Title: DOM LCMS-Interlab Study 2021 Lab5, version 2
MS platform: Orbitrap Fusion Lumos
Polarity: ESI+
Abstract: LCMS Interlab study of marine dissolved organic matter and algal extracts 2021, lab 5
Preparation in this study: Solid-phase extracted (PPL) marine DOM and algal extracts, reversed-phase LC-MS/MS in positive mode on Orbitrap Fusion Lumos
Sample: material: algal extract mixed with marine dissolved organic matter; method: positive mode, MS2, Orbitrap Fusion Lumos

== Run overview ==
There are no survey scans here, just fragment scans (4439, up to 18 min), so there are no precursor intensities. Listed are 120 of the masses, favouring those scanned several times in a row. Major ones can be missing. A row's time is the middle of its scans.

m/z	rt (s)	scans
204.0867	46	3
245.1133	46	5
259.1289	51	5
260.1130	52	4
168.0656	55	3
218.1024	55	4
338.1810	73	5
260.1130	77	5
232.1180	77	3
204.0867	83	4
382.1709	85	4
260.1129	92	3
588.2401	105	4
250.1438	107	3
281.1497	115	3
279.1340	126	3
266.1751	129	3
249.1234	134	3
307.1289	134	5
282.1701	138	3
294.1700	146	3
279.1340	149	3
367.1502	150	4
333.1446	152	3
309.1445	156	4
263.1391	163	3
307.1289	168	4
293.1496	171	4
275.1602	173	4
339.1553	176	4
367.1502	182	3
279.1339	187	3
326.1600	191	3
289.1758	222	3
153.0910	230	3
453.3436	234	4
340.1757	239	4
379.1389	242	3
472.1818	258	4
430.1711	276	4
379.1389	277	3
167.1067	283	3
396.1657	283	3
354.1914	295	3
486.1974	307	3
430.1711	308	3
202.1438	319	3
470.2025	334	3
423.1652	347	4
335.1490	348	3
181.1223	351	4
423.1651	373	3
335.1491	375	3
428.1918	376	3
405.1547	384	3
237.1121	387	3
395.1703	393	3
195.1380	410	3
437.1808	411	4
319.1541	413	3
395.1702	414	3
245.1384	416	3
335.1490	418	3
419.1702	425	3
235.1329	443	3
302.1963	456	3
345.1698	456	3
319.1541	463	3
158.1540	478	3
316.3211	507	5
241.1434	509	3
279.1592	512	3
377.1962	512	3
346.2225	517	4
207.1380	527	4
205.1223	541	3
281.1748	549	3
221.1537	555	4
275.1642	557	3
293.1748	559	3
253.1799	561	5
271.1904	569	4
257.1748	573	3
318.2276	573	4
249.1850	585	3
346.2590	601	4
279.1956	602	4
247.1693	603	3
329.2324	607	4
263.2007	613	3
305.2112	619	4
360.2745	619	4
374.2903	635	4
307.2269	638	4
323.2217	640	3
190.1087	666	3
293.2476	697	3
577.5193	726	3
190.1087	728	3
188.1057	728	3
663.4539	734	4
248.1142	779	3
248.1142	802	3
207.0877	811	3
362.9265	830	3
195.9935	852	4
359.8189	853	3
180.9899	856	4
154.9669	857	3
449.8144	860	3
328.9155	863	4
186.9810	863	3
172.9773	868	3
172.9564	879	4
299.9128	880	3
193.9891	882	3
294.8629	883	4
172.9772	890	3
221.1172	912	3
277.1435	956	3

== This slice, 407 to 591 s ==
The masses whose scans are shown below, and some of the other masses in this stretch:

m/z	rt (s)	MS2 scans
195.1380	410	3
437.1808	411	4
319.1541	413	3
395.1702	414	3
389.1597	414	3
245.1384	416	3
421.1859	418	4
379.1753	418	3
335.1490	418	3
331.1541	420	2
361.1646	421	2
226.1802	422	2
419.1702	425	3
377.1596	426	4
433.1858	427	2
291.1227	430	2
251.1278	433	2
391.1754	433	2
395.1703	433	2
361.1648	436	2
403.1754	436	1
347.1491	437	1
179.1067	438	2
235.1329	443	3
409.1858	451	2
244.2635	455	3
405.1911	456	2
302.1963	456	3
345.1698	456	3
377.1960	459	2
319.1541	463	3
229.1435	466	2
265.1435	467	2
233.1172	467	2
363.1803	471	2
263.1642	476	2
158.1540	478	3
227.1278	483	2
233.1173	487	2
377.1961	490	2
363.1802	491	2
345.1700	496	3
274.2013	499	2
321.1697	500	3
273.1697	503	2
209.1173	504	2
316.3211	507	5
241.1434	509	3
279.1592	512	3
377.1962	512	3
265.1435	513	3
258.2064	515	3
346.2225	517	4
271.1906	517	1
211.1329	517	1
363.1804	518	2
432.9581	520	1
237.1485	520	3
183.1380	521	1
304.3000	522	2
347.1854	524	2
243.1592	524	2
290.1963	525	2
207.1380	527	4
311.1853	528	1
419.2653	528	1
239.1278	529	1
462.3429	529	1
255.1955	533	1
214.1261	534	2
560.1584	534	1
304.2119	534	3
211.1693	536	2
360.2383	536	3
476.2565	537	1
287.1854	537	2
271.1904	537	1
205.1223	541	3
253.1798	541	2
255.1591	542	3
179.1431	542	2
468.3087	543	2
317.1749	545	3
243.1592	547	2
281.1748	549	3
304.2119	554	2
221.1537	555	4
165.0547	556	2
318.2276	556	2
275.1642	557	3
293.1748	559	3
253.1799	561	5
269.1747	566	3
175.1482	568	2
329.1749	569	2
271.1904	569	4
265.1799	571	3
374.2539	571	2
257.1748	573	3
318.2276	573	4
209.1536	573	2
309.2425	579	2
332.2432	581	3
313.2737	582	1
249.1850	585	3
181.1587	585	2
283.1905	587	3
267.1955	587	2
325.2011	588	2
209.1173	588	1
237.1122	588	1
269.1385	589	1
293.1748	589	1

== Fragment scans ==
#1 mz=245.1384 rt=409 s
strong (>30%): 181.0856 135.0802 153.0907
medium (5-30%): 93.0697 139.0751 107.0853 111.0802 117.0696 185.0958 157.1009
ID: Likely formula C12H20O5 ([M+H]+, ion C12H21O5+). Estimated probability 0.96.
Peaks:
  m/z 93.0697 C7H9+
  m/z 107.0853 C8H11+
  m/z 111.0802 C7H11O+
  m/z 117.0696 C9H9+
  m/z 135.0802 C9H11O+
  m/z 139.0751 C8H11O2+
  m/z 153.0907 C9H13O2+ (loss of C3H8O3)
  m/z 181.0856 C10H13O3+

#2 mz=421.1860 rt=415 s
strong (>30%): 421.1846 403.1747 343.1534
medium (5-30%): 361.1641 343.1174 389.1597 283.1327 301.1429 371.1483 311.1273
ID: Composition C22H29O8+; not identified further. Estimated probability 0.97.
Peaks:
  m/z 283.1327 C18H19O3+
  m/z 301.1429 C18H21O4+
  m/z 311.1273 C19H19O4+
  m/z 343.1174 C19H19O6+
  m/z 343.1534 C20H23O5+ (loss of C2H6O3)
  m/z 361.1641 C20H25O6+ (loss of C2H4O2)
  m/z 371.1483 C21H23O6+
  m/z 389.1597 C21H25O7+ (loss of CH4O)
  m/z 403.1747 C22H27O7+ (loss of H2O)
  m/z 421.1846 C22H29O8+ (precursor)

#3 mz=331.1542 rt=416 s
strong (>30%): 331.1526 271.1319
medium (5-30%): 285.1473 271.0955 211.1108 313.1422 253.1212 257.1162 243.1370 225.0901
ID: Composition C19H23O5+; not identified further. Possibly formed in the source. Estimated probability 1.00.
Peaks:
  m/z 211.1108 C15H15O+
  m/z 225.0901 C15H13O2+
  m/z 243.1370 C16H19O2+ (loss of C3H4O3)
  m/z 253.1212 C17H17O2+ (loss of C2H6O3)
  m/z 257.1162 C16H17O3+ (loss of C3H6O2)
  m/z 271.0955 C16H15O4+ (loss of C3H8O)
  m/z 271.1319 C17H19O3+ (loss of C2H4O2)
  m/z 285.1473 C18H21O3+ (loss of CH2O2)
  m/z 313.1422 C19H21O4+ (loss of H2O)
  m/z 331.1526 C19H23O5+ (precursor)

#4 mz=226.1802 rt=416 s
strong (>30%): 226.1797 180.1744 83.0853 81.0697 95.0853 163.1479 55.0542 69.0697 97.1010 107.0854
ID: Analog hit: FA 13:1;O2 | [M+H-H2O]+ | delta -0.9840 | +HN -O. 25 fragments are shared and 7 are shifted. Ion formula C13H24NO2+. Likely change: O replaced by NH (such as acid to amide). The scaffold is a hypothesis.
Peaks:
  m/z 55.0542 C4H7+
  m/z 69.0697 C5H9+
  m/z 81.0697 C6H9+
  m/z 83.0853 C6H11+
  m/z 95.0853 C7H11+
  m/z 97.1010 C7H13+
  m/z 107.0854 C8H11+
  m/z 163.1479 C12H19+ (loss of CH5NO2)
  m/z 180.1744 C12H22N+ (loss of CH2O2)
  m/z 226.1797 C13H24NO2+ (precursor)

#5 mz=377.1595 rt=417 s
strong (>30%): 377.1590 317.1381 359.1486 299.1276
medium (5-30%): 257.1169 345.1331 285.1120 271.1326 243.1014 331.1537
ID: Composition C20H25O7+; not identified further. Estimated probability 1.00.
Peaks:
  m/z 243.1014 C15H15O3+
  m/z 257.1169 C16H17O3+
  m/z 271.1326 C17H19O3+
  m/z 285.1120 C17H17O4+ (loss of C3H8O3)
  m/z 299.1276 C18H19O4+ (loss of C2H6O3)
  m/z 317.1381 C18H21O5+ (loss of C2H4O2)
  m/z 331.1537 C19H23O5+ (loss of CH2O2)
  m/z 345.1331 C19H21O6+ (loss of CH4O)
  m/z 359.1486 C20H23O6+ (loss of H2O)
  m/z 377.1590 C20H25O7+ (precursor)

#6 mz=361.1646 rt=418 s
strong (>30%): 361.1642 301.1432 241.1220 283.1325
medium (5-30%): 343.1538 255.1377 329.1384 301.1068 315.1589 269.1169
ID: Composition C20H25O6+; not identified further. Estimated probability 1.00.
Peaks:
  m/z 241.1220 C16H17O2+
  m/z 255.1377 C17H19O2+
  m/z 269.1169 C17H17O3+ (loss of C3H8O3)
  m/z 283.1325 C18H19O3+ (loss of C2H6O3)
  m/z 301.1068 C17H17O5+ (loss of C3H8O)
  m/z 301.1432 C18H21O4+ (loss of C2H4O2)
  m/z 315.1589 C19H23O4+ (loss of CH2O2)
  m/z 329.1384 C19H21O5+ (loss of CH4O)
  m/z 343.1538 C20H23O5+ (loss of H2O)
  m/z 361.1642 C20H25O6+ (precursor)

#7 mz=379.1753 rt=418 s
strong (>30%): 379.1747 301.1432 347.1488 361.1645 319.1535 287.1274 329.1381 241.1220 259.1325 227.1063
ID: Likely formula C20H26O7 ([M+H]+, ion C20H27O7+). Estimated probability 0.95.
Peaks:
  m/z 227.1063 C15H15O2+
  m/z 241.1220 C16H17O2+
  m/z 259.1325 C16H19O3+
  m/z 287.1274 C17H19O4+ (loss of C3H8O3)
  m/z 301.1432 C18H21O4+ (loss of C2H6O3)
  m/z 319.1535 C18H23O5+ (loss of C2H4O2)
  m/z 329.1381 C19H21O5+
  m/z 347.1488 C19H23O6+ (loss of CH4O)
  m/z 361.1645 C20H25O6+ (loss of H2O)
  m/z 379.1747 C20H27O7+ (precursor)

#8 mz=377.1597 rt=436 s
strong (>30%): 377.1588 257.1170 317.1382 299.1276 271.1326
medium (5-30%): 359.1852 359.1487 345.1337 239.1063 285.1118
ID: Composition C20H25O7+; not identified further. Estimated probability 1.00.
Peaks:
  m/z 239.1063 C16H15O2+
  m/z 257.1170 C16H17O3+
  m/z 271.1326 C17H19O3+
  m/z 285.1118 C17H17O4+ (loss of C3H8O3)
  m/z 299.1276 C18H19O4+ (loss of C2H6O3)
  m/z 317.1382 C18H21O5+ (loss of C2H4O2)
  m/z 359.1487 C20H23O6+ (loss of H2O)
  m/z 377.1588 C20H25O7+ (precursor)

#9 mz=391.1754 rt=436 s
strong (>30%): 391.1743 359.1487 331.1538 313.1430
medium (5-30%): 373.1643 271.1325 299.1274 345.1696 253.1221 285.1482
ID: Composition C21H27O7+; not identified further. Estimated probability 0.95.
Peaks:
  m/z 253.1221 C17H17O2+
  m/z 271.1325 C17H19O3+
  m/z 285.1482 C18H21O3+
  m/z 299.1274 C18H19O4+ (loss of C3H8O3)
  m/z 313.1430 C19H21O4+ (loss of C2H6O3)
  m/z 331.1538 C19H23O5+ (loss of C2H4O2)
  m/z 345.1696 C20H25O5+ (loss of CH2O2)
  m/z 359.1487 C20H23O6+ (loss of CH4O)
  m/z 373.1643 C21H25O6+ (loss of H2O)
  m/z 391.1743 C21H27O7+ (precursor)

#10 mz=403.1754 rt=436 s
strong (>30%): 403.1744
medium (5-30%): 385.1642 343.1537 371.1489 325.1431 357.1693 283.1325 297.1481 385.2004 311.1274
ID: Likely formula C22H26O7 ([M+H]+, ion C22H27O7+). Estimated probability 0.87.
Peaks:
  m/z 283.1325 C18H19O3+
  m/z 297.1481 C19H21O3+
  m/z 311.1274 C19H19O4+ (loss of C3H8O3)
  m/z 325.1431 C20H21O4+ (loss of C2H6O3)
  m/z 343.1537 C20H23O5+ (loss of C2H4O2)
  m/z 357.1693 C21H25O5+ (loss of CH2O2)
  m/z 371.1489 C21H23O6+ (loss of CH4O)
  m/z 385.1642 C22H25O6+ (loss of H2O)
  m/z 403.1744 C22H27O7+ (precursor)

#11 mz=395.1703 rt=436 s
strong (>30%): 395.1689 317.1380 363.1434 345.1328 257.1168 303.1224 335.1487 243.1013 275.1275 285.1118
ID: Composition C20H27O8+; not identified further. Estimated probability 0.99.
Peaks:
  m/z 243.1013 C15H15O3+
  m/z 257.1168 C16H17O3+
  m/z 275.1275 C16H19O4+
  m/z 285.1118 C17H17O4+
  m/z 303.1224 C17H19O5+ (loss of C3H8O3)
  m/z 317.1380 C18H21O5+ (loss of C2H6O3)
  m/z 335.1487 C18H23O6+ (loss of C2H4O2)
  m/z 345.1328 C19H21O6+
  m/z 363.1434 C19H23O7+ (loss of CH4O)
  m/z 395.1689 C20H27O8+ (precursor)

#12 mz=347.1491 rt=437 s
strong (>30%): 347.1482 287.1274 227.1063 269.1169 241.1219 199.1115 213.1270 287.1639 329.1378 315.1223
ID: Composition C19H23O6+; not identified further. Estimated probability 1.00.
Peaks:
  m/z 199.1115 C14H15O+
  m/z 213.1270 C15H17O+
  m/z 227.1063 C15H15O2+
  m/z 241.1219 C16H17O2+
  m/z 269.1169 C17H17O3+ (loss of C2H6O3)
  m/z 287.1274 C17H19O4+ (loss of C2H4O2)
  m/z 315.1223 C18H19O5+ (loss of CH4O)
  m/z 329.1378 C19H21O5+ (loss of H2O)
  m/z 347.1482 C19H23O6+ (precursor)

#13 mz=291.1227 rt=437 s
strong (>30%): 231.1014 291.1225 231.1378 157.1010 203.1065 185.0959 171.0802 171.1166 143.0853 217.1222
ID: Composition C16H19O5+; not identified further. Estimated probability 1.00.
Peaks:
  m/z 143.0853 C11H11+
  m/z 157.1010 C12H13+
  m/z 171.0802 C12H11O+
  m/z 171.1166 C13H15+
  m/z 185.0959 C13H13O+
  m/z 203.1065 C13H15O2+ (loss of C3H4O3)
  m/z 217.1222 C14H17O2+ (loss of C2H2O3)
  m/z 231.1014 C14H15O3+ (loss of C2H4O2)
  m/z 291.1225 C16H19O5+ (precursor)

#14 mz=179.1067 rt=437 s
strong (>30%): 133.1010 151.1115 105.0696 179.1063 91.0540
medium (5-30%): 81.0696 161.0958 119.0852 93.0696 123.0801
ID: Composition C11H15O2+; not identified further. Estimated probability 1.00.
Peaks:
  m/z 81.0696 C6H9+ (loss of C5H6O2)
  m/z 91.0540 C7H7+ (loss of C4H8O2)
  m/z 93.0696 C7H9+ (loss of C4H6O2)
  m/z 105.0696 C8H9+ (loss of C3H6O2)
  m/z 119.0852 C9H11+ (loss of C2H4O2)
  m/z 123.0801 C8H11O+ (loss of C3H4O)
  m/z 133.1010 C10H13+ (loss of CH2O2)
  m/z 151.1115 C10H15O+ (loss of CO)
  m/z 161.0958 C11H13O+ (loss of H2O)
  m/z 179.1063 C11H15O2+ (precursor)

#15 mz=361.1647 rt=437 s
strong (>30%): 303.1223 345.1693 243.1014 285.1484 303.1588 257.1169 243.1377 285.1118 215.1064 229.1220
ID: Composition C20H25O6+; not identified further. Estimated probability 0.99.
Peaks:
  m/z 215.1064 C14H15O2+
  m/z 229.1220 C15H17O2+
  m/z 243.1014 C15H15O3+
  m/z 243.1377 C16H19O2+
  m/z 257.1169 C16H17O3+
  m/z 285.1118 C17H17O4+ (loss of C3H8O2)
  m/z 285.1484 C18H21O3+ (loss of C2H4O3)
  m/z 303.1223 C17H19O5+ (loss of C3H6O)
  m/z 303.1588 C18H23O4+ (loss of C2H2O2)

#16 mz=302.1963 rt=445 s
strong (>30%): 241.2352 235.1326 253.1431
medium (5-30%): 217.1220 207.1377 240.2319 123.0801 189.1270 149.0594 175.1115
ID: Likely formula C15H24O5 ([M+NH4]+, ion C15H28NO5+). Estimated probability 0.94.
Peaks:
  m/z 123.0801 C8H11O+
  m/z 149.0594 C9H9O2+
  m/z 175.1115 C12H15O+
  m/z 189.1270 C13H17O+
  m/z 207.1377 C13H19O2+
  m/z 217.1220 C14H17O2+
  m/z 235.1326 C14H19O3+
  m/z 253.1431 C14H21O4+

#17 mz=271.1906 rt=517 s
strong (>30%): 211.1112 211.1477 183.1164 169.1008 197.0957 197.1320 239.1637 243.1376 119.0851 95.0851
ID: Ion formula probably C15H27O4+. This ion alone may not settle the call. Estimated probability 0.68.
Peaks:
  m/z 95.0851 C7H11+
  m/z 119.0851 C9H11+
  m/z 169.1008 C13H13+
  m/z 183.1164 C14H15+
  m/z 239.1637 C14H23O3+ (loss of CH4O)

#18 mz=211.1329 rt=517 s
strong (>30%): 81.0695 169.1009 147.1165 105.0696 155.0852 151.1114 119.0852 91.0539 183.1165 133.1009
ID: Likely formula C12H18O3 ([M+H]+, ion C12H19O3+). Estimated probability 0.85.
Peaks:
  m/z 81.0695 C6H9+
  m/z 91.0539 C7H7+
  m/z 105.0696 C8H9+
  m/z 119.0852 C9H11+ (loss of C3H8O3)
  m/z 133.1009 C10H13+ (loss of C2H6O3)
  m/z 147.1165 C11H15+ (loss of CH2O2 + H2O)
  m/z 151.1114 C10H15O+ (loss of C2H4O2)
Candidates for C12H18O3 [M+H]+, with the chance of each:
  Jasmonic acid, CCC=CCC1C(=O)CCC1CC(=O)O, p=0.16
  12-methyl-1-oxacyclododec-9-ene-2,11-dione, CC1OC(=O)CCCCCCC=CC1=O, p=0.03
  CC1CC2OC3OC(=O)CC3C2C1(C)C, p=0.03
  something else, p=0.78

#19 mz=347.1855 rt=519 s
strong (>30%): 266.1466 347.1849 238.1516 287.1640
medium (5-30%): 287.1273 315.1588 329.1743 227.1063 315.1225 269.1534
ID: Composition C20H27O5+; not identified further. Estimated probability 0.99.
Peaks:
  m/z 227.1063 C15H15O2+
  m/z 269.1534 C18H21O2+ (loss of C2H6O3)
  m/z 287.1273 C17H19O4+ (loss of C3H8O)
  m/z 287.1640 C18H23O3+ (loss of C2H4O2)
  m/z 315.1588 C19H23O4+ (loss of CH4O)
  m/z 329.1743 C20H25O4+ (loss of H2O)
  m/z 347.1849 C20H27O5+ (precursor)

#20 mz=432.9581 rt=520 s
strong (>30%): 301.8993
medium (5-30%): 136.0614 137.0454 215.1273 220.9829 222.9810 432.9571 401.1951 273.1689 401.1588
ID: Fragments with one fitting formula: 137.0454 C5H5N4O+, 136.0614 C5H6N5+.

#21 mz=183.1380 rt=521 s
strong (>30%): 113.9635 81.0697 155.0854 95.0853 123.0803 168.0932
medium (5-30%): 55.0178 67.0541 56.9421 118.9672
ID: Likely formula C11H18O2 ([M+H]+, ion C11H19O2+). Estimated probability 0.87.
Peaks:
  m/z 55.0178 C3H3O+
  m/z 67.0541 C5H7+
  m/z 81.0697 C6H9+
  m/z 95.0853 C7H11+ (loss of C4H8O2)
  m/z 123.0803 C8H11O+ (loss of C3H8O)

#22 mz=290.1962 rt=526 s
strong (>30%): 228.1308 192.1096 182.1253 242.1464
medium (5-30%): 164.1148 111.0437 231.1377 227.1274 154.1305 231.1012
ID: Likely formula C14H24O5 ([M+NH4]+, ion C14H28NO5+). Some main peaks are unassigned, so the spectrum may be mixed.

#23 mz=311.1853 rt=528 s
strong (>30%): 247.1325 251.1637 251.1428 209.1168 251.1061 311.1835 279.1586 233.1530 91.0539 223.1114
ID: Likely formula C17H26O5 ([M+H]+, ion C17H27O5+). Estimated probability 0.78.
Peaks:
  m/z 91.0539 C7H7+
  m/z 209.1168 C12H17O3+
  m/z 223.1114 C16H15O+
  m/z 233.1530 C15H21O2+ (loss of C2H6O3)
  m/z 247.1325 C15H19O3+
  m/z 251.1637 C15H23O3+ (loss of C2H4O2)
  m/z 279.1586 C16H23O4+ (loss of CH4O)
  m/z 311.1835 C17H27O5+ (precursor)

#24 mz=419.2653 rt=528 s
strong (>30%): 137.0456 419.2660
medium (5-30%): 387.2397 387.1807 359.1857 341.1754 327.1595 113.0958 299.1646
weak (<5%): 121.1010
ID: Ion formula probably C22H35N4O4+. Estimated probability 0.64.
Peaks:
  m/z 113.0958 C7H13O+
  m/z 121.1010 C9H13+
  m/z 137.0456 C5H5N4O+
  m/z 419.2660 C22H35N4O4+ (precursor)

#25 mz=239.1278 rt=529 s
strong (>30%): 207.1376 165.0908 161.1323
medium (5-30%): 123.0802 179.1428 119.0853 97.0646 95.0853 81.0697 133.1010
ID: Likely formula C13H18O4 ([M+H]+, ion C13H19O4+). Estimated probability 0.71.
Peaks:
  m/z 81.0697 C6H9+
  m/z 95.0853 C7H11+
  m/z 97.0646 C6H9O+
  m/z 119.0853 C9H11+
  m/z 123.0802 C8H11O+
  m/z 133.1010 C10H13+
  m/z 161.1323 C12H17+ (loss of CH2O4)
  m/z 165.0908 C10H13O2+ (loss of C3H6O2)

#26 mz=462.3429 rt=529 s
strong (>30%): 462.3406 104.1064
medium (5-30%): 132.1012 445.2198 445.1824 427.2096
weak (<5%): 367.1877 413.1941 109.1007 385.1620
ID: Likely LDGCC 14:0, CCCCCCCCCCCCCC(=O)OCC(O)COC(OCC[N+](C)(C)C)C(=O)[O-] or a close isomer (C24H47NO7, [M+H]+). Estimated probability 0.71.
Peaks:
  m/z 104.1064 C5H14NO+
  m/z 109.1007 C8H13+
  m/z 132.1012 C6H14NO2+
  m/z 462.3406 C24H48NO7+ (precursor)
Candidates for C24H47NO7 [M+H]+, with the chance of each:
  LDGCC 14:0, CCCCCCCCCCCCCC(=O)OCC(O)COC(OCC[N+](C)(C)C)C(=O)[O-], p=0.12
  something else, p=0.88

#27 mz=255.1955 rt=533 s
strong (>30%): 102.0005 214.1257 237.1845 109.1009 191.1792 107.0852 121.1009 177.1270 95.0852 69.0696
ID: Likely formula C15H26O3 ([M+H]+, ion C15H27O3+). Estimated probability 0.82.
Peaks:
  m/z 69.0696 C5H9+
  m/z 95.0852 C7H11+
  m/z 107.0852 C8H11+
  m/z 109.1009 C8H13+
  m/z 121.1009 C9H13+
  m/z 177.1270 C12H17O+
  m/z 191.1792 C14H23+ (loss of CH2O2 + H2O)
  m/z 237.1845 C15H25O2+ (loss of H2O)

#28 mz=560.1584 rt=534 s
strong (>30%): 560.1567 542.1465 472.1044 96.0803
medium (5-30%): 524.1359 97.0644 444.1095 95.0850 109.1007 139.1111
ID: Losses from the precursor: H2O to 542.1465, 2 H2O to 524.1359. Ranked ion formulas (unconfirmed): C27H30NO10S+ 0.77; C18H35KNO16+ 0.13. Top candidate: [M+H]+ of C27H29NO10S. Assuming C27H30NO10S+: assigned ions: 542.1465 C27H28NO9S+, 524.1359 C27H26NO8S+, 472.1044 C23H22NO8S+, 444.1095 C22H22NO7S+, 139.1111 C9H15O+, 109.1007 C8H13+, 97.0644 C6H9O+, 96.0803 C6H10N+, 95.0850 C7H11+.

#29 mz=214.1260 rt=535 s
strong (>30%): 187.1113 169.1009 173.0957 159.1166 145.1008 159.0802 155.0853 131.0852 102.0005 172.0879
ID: Composition C11H20NOS+; not identified further. Some main peaks are unassigned, so the spectrum may be mixed.

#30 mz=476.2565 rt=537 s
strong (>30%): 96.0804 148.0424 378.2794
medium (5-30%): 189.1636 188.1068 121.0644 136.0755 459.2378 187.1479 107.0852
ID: Losses from the precursor: H3PO4 to 378.2794. Fragments with one fitting formula: 136.0755 C8H10NO+, 121.0644 C8H9O+, 107.0852 C8H11+, 96.0804 C6H10N+.

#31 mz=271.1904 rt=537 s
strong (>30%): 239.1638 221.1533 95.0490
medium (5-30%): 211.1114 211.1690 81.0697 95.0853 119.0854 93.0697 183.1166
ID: Likely formula C15H26O4 ([M+H]+, ion C15H27O4+). Estimated probability 0.86.
Peaks:
  m/z 81.0697 C6H9+
  m/z 93.0697 C7H9+
  m/z 95.0490 C6H7O+
  m/z 95.0853 C7H11+
  m/z 119.0854 C9H11+
  m/z 183.1166 C14H15+
  m/z 211.1690 C13H23O2+ (loss of C2H4O2)
  m/z 221.1533 C14H21O2+
  m/z 239.1638 C14H23O3+ (loss of CH4O)

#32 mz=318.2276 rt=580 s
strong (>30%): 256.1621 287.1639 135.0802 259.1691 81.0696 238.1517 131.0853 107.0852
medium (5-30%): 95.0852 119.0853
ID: Likely formula C16H28O5 ([M+NH4]+, ion C16H32NO5+). A better scan would help confirm this. Estimated probability 0.91.
Peaks:
  m/z 81.0696 C6H9+
  m/z 95.0852 C7H11+
  m/z 107.0852 C8H11+
  m/z 119.0853 C9H11+
  m/z 131.0853 C10H11+
  m/z 135.0802 C9H11O+

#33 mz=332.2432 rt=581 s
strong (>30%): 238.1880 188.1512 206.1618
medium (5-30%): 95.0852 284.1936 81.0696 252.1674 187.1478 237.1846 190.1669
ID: Likely formula C17H30O5 ([M+NH4]+, ion C17H34NO5+). Some main peaks are unassigned, so the spectrum may be mixed.

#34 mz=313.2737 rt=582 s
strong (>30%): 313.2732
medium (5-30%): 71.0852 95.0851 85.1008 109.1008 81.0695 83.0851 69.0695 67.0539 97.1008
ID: A weak lead: MG 16:0, C19H38O4, [M+H-H2O]+. Estimated probability 0.52.
Peaks:
  m/z 67.0539 C5H7+
  m/z 69.0695 C5H9+
  m/z 71.0852 C5H11+
  m/z 81.0695 C6H9+
  m/z 83.0851 C6H11+
  m/z 85.1008 C6H13+
  m/z 95.0851 C7H11+
  m/z 97.1008 C7H13+
  m/z 109.1008 C8H13+
  m/z 313.2732 C19H37O3+ (precursor)

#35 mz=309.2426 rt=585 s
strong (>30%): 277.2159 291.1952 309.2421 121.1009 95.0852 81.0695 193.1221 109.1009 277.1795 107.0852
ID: Likely formula C19H32O3 ([M+H]+, ion C19H33O3+). Estimated probability 0.84.
Peaks:
  m/z 81.0695 C6H9+
  m/z 95.0852 C7H11+
  m/z 107.0852 C8H11+
  m/z 109.1009 C8H13+
  m/z 121.1009 C9H13+
  m/z 193.1221 C12H17O2+
  m/z 277.2159 C18H29O2+ (loss of CH4O)
  m/z 309.2421 C19H33O3+ (precursor)

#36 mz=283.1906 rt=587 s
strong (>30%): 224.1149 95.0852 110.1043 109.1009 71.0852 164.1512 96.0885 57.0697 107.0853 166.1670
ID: Composition C16H27O4+; not identified further. A better scan would help confirm this. Some main peaks are unassigned, so the spectrum may be mixed.

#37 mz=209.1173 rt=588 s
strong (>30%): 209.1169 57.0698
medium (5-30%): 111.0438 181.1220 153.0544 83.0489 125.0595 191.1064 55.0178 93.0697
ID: Composition C12H17O3+; not identified further. Estimated probability 1.00.
Peaks:
  m/z 55.0178 C3H3O+
  m/z 57.0698 C4H9+
  m/z 83.0489 C5H7O+
  m/z 93.0697 C7H9+
  m/z 111.0438 C6H7O2+ (loss of C6H10O)
  m/z 125.0595 C7H9O2+ (loss of C5H8O)
  m/z 153.0544 C8H9O3+ (loss of C4H8)
  m/z 181.1220 C11H17O2+ (loss of CO)
  m/z 191.1064 C12H15O2+ (loss of H2O)
  m/z 209.1169 C12H17O3+ (precursor)

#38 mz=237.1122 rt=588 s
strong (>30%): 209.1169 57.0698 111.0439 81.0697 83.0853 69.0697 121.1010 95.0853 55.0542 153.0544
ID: Composition C13H17O4+; not identified further. Estimated probability 0.97.
Peaks:
  m/z 55.0542 C4H7+
  m/z 57.0698 C4H9+
  m/z 69.0697 C5H9+
  m/z 81.0697 C6H9+
  m/z 83.0853 C6H11+
  m/z 95.0853 C7H11+
  m/z 111.0439 C6H7O2+
  m/z 121.1010 C9H13+
  m/z 153.0544 C8H9O3+ (loss of C5H8O)
  m/z 209.1169 C12H17O3+ (loss of CO)

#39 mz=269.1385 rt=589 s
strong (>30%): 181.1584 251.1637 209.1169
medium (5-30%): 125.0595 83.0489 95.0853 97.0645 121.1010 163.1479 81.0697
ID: Composition C14H21O5+; not identified further. Estimated probability 0.93.
Peaks:
  m/z 81.0697 C6H9+
  m/z 83.0489 C5H7O+
  m/z 95.0853 C7H11+
  m/z 97.0645 C6H9O+
  m/z 121.1010 C9H13+
  m/z 125.0595 C7H9O2+
  m/z 163.1479 C12H19+
  m/z 181.1584 C12H21O+ (loss of C2O4)
  m/z 209.1169 C12H17O3+ (loss of C2H4O2)

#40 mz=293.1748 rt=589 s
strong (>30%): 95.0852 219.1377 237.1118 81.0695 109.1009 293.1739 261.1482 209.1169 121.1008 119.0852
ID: Composition C17H25O4+; not identified further. Estimated probability 0.99.
Peaks:
  m/z 81.0695 C6H9+
  m/z 95.0852 C7H11+
  m/z 109.1009 C8H13+
  m/z 119.0852 C9H11+
  m/z 121.1008 C9H13+
  m/z 209.1169 C12H17O3+ (loss of C5H8O)
  m/z 219.1377 C14H19O2+ (loss of C3H6O2)
  m/z 237.1118 C13H17O4+ (loss of C4H8)
  m/z 261.1482 C16H21O3+ (loss of CH4O)
  m/z 293.1739 C17H25O4+ (precursor)

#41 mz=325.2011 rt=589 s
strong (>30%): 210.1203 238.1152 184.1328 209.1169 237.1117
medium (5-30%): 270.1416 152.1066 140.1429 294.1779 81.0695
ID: Ion formula probably C18H29O5+. A better scan would help confirm this. Some main peaks are unassigned, so the spectrum may be mixed.

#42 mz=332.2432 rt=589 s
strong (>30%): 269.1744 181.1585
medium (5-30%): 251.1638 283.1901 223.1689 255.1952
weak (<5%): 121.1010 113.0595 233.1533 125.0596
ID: Composition C17H34NO5+; not identified further. Estimated probability 1.00.
Peaks:
  m/z 113.0595 C6H9O2+
  m/z 121.1010 C9H13+
  m/z 181.1585 C12H21O+
  m/z 223.1689 C14H23O2+
  m/z 233.1533 C15H21O2+
  m/z 251.1638 C15H23O3+
  m/z 255.1952 C15H27O3+ (loss of C2H7NO2)
  m/z 269.1744 C15H25O4+
  m/z 283.1901 C16H27O4+

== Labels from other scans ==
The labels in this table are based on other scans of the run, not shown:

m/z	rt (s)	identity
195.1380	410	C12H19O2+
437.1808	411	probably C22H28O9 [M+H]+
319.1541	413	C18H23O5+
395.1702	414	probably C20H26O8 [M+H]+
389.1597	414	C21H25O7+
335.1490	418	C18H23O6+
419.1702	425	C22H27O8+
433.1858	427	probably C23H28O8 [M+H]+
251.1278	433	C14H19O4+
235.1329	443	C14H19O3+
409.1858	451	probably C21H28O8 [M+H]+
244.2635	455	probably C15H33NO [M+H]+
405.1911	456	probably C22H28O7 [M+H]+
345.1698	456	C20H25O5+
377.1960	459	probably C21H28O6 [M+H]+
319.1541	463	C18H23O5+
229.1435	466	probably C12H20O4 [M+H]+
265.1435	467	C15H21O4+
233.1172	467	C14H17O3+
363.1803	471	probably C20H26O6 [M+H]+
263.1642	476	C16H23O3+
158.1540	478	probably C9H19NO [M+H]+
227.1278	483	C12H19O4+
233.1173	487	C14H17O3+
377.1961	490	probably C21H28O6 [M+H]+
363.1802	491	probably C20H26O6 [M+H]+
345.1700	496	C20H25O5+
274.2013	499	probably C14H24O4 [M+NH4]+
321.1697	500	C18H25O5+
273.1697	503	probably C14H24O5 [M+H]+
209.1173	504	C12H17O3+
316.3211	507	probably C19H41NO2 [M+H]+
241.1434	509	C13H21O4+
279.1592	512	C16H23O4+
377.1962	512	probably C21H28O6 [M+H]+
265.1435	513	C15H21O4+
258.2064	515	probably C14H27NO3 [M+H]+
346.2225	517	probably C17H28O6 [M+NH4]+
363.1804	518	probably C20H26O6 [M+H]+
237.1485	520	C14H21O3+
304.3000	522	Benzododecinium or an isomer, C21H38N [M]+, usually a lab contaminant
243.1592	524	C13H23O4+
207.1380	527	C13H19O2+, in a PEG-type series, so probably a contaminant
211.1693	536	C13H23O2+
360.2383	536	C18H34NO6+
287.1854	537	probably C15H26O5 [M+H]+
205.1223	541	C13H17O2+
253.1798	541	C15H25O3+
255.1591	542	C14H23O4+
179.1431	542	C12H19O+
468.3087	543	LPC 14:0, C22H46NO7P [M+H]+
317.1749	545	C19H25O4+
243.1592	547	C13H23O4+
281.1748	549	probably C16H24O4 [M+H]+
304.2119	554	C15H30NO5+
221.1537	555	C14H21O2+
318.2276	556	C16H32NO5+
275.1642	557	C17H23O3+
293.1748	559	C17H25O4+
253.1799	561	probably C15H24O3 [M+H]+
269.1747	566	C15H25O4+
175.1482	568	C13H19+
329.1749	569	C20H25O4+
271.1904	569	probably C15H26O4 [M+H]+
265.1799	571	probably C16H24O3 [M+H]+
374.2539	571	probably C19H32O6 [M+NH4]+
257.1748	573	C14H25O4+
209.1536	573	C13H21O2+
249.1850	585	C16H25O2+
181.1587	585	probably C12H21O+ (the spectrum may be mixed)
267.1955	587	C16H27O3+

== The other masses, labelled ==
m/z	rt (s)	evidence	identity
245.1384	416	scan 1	probably C12H20O5 [M+H]+
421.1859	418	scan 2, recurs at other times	C22H29O8+ (perhaps background, or a peak's tail)
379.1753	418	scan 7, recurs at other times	probably C20H26O7 [M+H]+ (perhaps background, or a peak's tail)
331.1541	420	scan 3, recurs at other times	C19H23O5+ (perhaps background, or a peak's tail)
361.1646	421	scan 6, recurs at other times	C20H25O6+ (perhaps background, or a peak's tail)
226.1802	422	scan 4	C13H24NO2+
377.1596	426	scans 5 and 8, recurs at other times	C20H25O7+ (perhaps background, or a peak's tail)
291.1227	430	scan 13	C16H19O5+
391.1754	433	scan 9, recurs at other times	C21H27O7+ (perhaps background, or a peak's tail)
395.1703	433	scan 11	C20H27O8+
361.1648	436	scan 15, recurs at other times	C20H25O6+ (perhaps background, or a peak's tail)
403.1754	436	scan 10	probably C22H26O7 [M+H]+
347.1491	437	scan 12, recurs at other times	C19H23O6+ (perhaps background, or a peak's tail)
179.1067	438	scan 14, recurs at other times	C11H15O2+ (perhaps background, or a peak's tail)
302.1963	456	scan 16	probably C15H24O5 [M+NH4]+
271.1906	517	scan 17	tentatively C15H27O4+
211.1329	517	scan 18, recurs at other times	probably C12H18O3 [M+H]+ (perhaps background, or a peak's tail)
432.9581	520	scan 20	not assigned
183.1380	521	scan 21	probably C11H18O2 [M+H]+
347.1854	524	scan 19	C20H27O5+
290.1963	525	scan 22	probably C14H24O5 [M+NH4]+ (the spectrum may be mixed)
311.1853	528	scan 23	probably C17H26O5 [M+H]+
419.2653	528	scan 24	tentatively C22H35N4O4+
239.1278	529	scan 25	probably C13H18O4 [M+H]+
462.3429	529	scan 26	likely LDGCC 14:0 or an isomer, C24H47NO7 [M+H]+
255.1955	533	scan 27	probably C15H26O3 [M+H]+
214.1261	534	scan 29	probably C11H20NOS+ (the spectrum may be mixed)
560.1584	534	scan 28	not assigned
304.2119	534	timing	probably [M+NH4]+ of the molecule that gives 287.1854 (C15H26O5)
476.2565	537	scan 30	not assigned
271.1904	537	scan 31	probably C15H26O4 [M+H]+
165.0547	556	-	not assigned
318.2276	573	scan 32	probably C16H28O5 [M+NH4]+
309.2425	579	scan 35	probably C19H32O3 [M+H]+
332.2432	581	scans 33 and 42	probably C17H30O5 [M+NH4]+ (the spectrum may be mixed)
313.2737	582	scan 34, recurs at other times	tentatively MG 16:0, C19H38O4 [M+H-H2O]+ (perhaps background, or a peak's tail)
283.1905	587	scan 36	probably C16H27O4+ (the spectrum may be mixed)
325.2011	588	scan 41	tentatively C18H29O5+ (the spectrum may be mixed)
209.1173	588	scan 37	C12H17O3+
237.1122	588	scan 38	C13H17O4+
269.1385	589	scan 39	C14H21O5+
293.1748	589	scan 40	C17H25O4+

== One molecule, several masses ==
- At 537 s, 2 masses probably come from one molecule, C15H26O5: 287.1854 [M+H]+ and 304.2119 [M+NH4]+.